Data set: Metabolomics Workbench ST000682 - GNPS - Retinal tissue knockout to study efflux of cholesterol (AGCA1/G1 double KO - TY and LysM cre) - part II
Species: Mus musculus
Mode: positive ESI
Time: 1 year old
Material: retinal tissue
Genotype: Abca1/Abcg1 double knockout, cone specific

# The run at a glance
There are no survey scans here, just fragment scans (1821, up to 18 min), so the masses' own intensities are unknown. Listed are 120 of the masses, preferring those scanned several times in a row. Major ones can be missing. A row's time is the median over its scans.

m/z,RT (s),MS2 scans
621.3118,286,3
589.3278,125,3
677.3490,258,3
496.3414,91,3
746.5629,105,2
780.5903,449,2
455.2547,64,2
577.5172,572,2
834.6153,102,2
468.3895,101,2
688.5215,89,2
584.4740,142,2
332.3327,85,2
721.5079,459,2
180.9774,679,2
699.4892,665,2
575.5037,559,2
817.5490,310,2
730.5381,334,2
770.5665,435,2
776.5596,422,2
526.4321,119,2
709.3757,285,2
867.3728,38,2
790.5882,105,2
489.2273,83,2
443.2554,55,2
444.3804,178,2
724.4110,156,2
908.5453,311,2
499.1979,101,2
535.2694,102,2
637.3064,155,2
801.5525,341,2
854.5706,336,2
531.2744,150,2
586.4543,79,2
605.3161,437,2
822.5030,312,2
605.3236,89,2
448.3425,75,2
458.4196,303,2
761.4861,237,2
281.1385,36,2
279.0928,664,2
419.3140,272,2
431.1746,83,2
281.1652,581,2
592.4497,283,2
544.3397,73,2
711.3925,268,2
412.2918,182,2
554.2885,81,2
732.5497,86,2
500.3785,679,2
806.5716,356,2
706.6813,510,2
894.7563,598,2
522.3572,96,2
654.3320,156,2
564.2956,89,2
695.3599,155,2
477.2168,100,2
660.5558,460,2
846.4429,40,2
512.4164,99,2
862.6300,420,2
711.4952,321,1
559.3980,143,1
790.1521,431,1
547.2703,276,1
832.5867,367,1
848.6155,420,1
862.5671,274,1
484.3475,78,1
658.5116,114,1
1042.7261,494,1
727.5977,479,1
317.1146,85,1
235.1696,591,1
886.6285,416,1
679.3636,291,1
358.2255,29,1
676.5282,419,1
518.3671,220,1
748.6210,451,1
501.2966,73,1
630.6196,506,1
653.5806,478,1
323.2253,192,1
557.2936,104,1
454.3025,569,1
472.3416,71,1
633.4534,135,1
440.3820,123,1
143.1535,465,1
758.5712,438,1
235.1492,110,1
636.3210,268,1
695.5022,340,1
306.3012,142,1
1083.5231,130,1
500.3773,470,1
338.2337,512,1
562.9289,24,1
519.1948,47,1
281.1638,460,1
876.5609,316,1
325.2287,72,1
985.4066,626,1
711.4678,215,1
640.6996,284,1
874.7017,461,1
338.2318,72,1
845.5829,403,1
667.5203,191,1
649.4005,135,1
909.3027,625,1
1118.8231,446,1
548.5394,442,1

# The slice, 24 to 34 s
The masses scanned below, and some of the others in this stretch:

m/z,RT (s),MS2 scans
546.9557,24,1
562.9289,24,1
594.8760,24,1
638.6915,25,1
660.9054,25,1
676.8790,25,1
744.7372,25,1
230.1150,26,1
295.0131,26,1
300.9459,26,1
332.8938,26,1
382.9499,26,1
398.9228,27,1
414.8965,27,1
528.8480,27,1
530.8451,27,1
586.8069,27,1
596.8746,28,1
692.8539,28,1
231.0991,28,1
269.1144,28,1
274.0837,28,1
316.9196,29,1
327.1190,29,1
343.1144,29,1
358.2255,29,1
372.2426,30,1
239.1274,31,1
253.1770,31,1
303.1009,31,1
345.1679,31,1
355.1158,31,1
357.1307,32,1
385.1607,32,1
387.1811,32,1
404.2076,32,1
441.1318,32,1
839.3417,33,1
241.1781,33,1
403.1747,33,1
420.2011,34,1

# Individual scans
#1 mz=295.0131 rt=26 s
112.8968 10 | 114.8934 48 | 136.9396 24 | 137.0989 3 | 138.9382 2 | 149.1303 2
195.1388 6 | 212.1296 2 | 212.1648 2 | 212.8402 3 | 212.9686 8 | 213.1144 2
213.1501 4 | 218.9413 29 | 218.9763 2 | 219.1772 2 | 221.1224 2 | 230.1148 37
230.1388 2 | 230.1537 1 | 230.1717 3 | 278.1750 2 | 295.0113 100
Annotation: Reads as inorganic or metal-containing ion. This scan alone may not settle the call. Estimated probability 0.78.

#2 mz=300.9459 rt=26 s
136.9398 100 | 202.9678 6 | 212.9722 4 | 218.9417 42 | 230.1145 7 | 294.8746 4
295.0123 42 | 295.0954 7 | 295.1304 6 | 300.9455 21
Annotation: Reads as inorganic or metal-containing ion. Estimated probability 0.80.

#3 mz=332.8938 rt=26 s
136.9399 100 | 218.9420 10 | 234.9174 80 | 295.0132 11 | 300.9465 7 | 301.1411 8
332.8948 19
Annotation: Reads as inorganic or metal-containing ion. Estimated probability 0.80.

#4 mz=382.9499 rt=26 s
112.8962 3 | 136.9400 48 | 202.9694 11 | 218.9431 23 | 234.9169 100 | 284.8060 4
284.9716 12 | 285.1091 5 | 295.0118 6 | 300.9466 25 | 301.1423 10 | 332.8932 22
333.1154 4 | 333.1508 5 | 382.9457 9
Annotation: Reads as inorganic or metal-containing ion. Estimated probability 0.80.

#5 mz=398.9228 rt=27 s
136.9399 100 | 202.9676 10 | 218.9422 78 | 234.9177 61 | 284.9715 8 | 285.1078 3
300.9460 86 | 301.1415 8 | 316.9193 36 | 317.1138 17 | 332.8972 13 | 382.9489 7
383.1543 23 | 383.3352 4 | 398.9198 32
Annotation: Reads as inorganic or metal-containing ion. Estimated probability 0.80.

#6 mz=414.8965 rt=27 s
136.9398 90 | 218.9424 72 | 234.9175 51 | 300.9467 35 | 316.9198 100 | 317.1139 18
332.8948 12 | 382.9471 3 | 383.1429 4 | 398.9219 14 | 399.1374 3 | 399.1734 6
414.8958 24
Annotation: Reads as inorganic or metal-containing ion. Estimated probability 0.80.

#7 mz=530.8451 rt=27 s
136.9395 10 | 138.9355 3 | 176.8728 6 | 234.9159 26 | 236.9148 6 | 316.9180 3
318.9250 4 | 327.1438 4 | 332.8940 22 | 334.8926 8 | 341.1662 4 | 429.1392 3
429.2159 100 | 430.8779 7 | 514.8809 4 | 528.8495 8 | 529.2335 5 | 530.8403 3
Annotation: Reads as inorganic or metal-containing ion. Estimated probability 0.80.

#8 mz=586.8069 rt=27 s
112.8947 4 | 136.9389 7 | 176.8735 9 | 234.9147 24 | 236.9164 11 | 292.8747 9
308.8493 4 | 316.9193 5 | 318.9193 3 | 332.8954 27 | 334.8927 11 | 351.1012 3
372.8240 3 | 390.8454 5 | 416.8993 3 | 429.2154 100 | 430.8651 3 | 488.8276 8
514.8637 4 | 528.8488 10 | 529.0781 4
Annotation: Reads as inorganic or metal-containing ion. Estimated probability 0.65.

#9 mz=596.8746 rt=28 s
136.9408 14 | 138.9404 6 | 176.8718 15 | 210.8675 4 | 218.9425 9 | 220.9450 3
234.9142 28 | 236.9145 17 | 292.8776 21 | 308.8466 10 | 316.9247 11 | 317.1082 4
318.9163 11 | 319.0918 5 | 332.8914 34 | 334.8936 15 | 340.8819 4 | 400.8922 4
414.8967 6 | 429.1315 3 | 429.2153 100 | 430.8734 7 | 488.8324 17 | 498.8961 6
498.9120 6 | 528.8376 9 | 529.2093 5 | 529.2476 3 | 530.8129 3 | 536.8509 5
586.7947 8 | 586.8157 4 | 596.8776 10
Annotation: Reads as inorganic or metal-containing ion. Estimated probability 0.65.

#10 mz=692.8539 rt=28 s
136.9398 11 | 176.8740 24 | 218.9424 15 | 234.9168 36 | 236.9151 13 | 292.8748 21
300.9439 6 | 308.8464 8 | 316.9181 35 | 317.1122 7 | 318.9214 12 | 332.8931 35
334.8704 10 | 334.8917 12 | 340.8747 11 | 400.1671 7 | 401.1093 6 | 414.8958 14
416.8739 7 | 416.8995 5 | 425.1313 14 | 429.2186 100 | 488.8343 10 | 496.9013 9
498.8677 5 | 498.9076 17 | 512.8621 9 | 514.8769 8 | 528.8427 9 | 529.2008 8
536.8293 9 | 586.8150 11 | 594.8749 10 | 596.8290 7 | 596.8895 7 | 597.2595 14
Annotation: Reads as inorganic or metal-containing ion. Estimated probability 0.65.

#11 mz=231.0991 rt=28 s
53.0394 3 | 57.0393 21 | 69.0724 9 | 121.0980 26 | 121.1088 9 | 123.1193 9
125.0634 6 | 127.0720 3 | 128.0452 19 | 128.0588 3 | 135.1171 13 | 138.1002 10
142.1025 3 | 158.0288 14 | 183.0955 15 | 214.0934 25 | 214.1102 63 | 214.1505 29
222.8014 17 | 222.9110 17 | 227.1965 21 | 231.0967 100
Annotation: Neutral losses: CH4S to 183.0955. Small ions: 135.1171 C10H15+.

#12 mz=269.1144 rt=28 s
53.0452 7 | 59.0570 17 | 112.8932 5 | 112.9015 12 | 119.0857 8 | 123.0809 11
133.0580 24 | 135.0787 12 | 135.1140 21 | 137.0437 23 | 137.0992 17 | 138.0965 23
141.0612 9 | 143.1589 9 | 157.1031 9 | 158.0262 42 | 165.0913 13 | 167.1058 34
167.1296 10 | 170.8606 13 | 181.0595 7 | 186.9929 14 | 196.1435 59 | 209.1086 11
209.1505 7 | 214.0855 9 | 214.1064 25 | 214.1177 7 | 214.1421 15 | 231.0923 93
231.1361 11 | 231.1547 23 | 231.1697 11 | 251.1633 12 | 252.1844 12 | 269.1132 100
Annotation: Small ions: 123.0809 C8H11O+, 119.0857 C9H11+.

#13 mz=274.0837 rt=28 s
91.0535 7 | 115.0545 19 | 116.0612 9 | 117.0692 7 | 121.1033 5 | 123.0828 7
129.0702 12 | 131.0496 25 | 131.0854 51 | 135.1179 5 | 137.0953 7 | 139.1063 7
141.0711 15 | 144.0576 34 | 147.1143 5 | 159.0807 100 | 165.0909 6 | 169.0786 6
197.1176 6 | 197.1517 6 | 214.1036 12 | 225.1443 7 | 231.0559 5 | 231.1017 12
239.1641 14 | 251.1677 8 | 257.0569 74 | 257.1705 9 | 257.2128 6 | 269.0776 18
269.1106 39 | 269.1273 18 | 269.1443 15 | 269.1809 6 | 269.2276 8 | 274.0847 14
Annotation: Neutral losses: NH3 to 257.0569. Tentative formulas, best first: C11H17NO5P+, score 0.75; C13H12N3O4+, score 0.15. If C11H17NO5P+: peaks explained: 257.0569 C11H14O5P+, 165.0909 C10H13O2+, 137.0953 C9H13O+, 131.0854 C10H11+, 131.0496 C9H7O+, 129.0702 C10H9+, 117.0692 C9H9+, 115.0545 C9H7+, 91.0535 C7H7+.

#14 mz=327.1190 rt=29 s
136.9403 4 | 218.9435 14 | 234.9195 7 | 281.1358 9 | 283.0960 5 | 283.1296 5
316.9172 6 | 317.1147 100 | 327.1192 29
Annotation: Ion formula probably C17H20NaO5+. This scan alone may not settle the call. Some main peaks are unassigned, so the spectrum may be mixed.

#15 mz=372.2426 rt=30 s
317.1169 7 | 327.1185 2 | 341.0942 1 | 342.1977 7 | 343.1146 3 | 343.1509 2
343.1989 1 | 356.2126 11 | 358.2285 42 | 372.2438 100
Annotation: Tentative formulas, best first: C25H30N3+, score 0.20.

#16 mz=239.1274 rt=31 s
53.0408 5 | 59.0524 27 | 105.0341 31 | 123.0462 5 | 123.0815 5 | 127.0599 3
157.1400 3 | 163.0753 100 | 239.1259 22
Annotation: Ion C13H19O4+, likely [M+H]+ of C13H18O4; structure open. This scan alone may not settle the call. Estimated probability 0.92.
Peak formulas, by exact mass: 105.0341 C7H5O+; 163.0753 C10H11O2+ (loss of C3H8O2); 239.1259 C13H19O4+ (precursor)
Chance of each structure for C13H18O4 [M+H]+: 12% 2-[2-(2-methoxyethoxy)ethoxy]-1-phenylethanone, COCCOCCOCC(=O)c1ccccc1; 8% 1-(2-hydroxypropoxy)propan-2-yl benzoate, CC(O)COCC(C)OC(=O)c1ccccc1; 80% other

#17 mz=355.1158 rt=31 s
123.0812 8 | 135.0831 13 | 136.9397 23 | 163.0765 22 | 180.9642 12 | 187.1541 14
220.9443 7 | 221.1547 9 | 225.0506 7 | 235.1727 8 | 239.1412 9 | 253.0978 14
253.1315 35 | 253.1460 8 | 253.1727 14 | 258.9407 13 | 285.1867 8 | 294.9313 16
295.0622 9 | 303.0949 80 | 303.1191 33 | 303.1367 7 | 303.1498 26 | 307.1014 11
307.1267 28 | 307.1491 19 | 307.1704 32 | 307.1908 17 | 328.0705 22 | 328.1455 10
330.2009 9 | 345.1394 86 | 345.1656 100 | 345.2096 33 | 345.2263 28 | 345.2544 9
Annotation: Ion formula probably C18H20NaO6+. Some main peaks are unassigned, so the spectrum may be mixed.

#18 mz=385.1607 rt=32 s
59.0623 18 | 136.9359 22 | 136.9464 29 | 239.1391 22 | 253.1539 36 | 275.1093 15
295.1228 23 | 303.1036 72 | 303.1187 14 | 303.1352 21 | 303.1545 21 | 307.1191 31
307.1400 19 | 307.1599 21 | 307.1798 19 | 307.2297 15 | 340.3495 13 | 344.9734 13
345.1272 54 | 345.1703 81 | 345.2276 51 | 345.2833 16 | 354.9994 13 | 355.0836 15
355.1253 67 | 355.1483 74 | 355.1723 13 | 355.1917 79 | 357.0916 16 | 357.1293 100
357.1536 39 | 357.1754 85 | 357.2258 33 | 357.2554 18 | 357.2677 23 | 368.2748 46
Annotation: Neutral losses: C2H4 to 357.1293, CH2O to 355.1483.

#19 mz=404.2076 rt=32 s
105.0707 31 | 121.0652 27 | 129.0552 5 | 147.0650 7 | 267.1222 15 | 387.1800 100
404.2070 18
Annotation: Ion C22H30NO6+, likely [M+NH4]+ of C22H26O6; structure open. Estimated probability 0.99.
Peak formulas, by exact mass: 105.0707 C8H9+; 121.0652 C8H9O+; 129.0552 C6H9O3+; 147.0650 C6H11O4+; 267.1222 C14H19O5+; 387.1800 C22H27O6+ (loss of NH3); 404.2070 C22H30NO6+ (precursor)
Chance of each structure for C22H26O6 [M+NH4]+: 47% Cc1ccc(C2OC3COC(c4ccc(C)cc4)OC3C(C(O)CO)O2)cc1; 6% Cc1cccc(C2OC3COC(c4cccc(C)c4)OC3C(C(O)CO)O2)c1; 5% Cc1ccccc1C1OC2COC(c3ccccc3C)OC2C(C(O)CO)O1; 4% Cc1ccc(C2OCC(C3OC(c4ccc(C)cc4)OC3C(O)CO)O2)cc1; 38% other

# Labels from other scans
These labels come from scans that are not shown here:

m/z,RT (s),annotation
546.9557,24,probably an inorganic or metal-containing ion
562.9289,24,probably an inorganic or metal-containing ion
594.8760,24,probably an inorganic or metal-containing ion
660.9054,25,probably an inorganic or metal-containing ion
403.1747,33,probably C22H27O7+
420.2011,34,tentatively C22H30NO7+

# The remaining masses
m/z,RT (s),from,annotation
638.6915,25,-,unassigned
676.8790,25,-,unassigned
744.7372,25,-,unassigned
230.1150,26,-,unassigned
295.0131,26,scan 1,probably an inorganic or metal-containing ion
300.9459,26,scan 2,probably an inorganic or metal-containing ion
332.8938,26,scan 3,probably an inorganic or metal-containing ion
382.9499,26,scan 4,probably an inorganic or metal-containing ion
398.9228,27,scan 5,probably an inorganic or metal-containing ion
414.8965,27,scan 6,probably an inorganic or metal-containing ion
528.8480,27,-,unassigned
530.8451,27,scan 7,probably an inorganic or metal-containing ion
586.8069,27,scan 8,probably an inorganic or metal-containing ion
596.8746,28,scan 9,probably an inorganic or metal-containing ion
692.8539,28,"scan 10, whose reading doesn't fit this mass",unassigned
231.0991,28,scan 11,unassigned
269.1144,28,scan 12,unassigned
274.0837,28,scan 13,unassigned
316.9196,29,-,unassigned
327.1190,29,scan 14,tentatively C17H20NaO5+ (the spectrum may be mixed)
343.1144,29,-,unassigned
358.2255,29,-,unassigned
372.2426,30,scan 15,unassigned
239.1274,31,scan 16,probably C13H18O4 [M+H]+
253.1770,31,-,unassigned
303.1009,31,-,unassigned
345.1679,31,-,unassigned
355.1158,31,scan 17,tentatively C18H20NaO6+ (the spectrum may be mixed)
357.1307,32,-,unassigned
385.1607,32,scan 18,unassigned
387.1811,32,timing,probably [M+H]+ of the molecule that gives 404.2076 (C22H26O6)
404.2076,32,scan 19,probably C22H26O6 [M+NH4]+
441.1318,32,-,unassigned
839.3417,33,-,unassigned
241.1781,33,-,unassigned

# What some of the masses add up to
- At 32 s, 2 masses probably come from one molecule, C22H26O6: 404.2076 [M+NH4]+ and 387.1811 [M+H]+.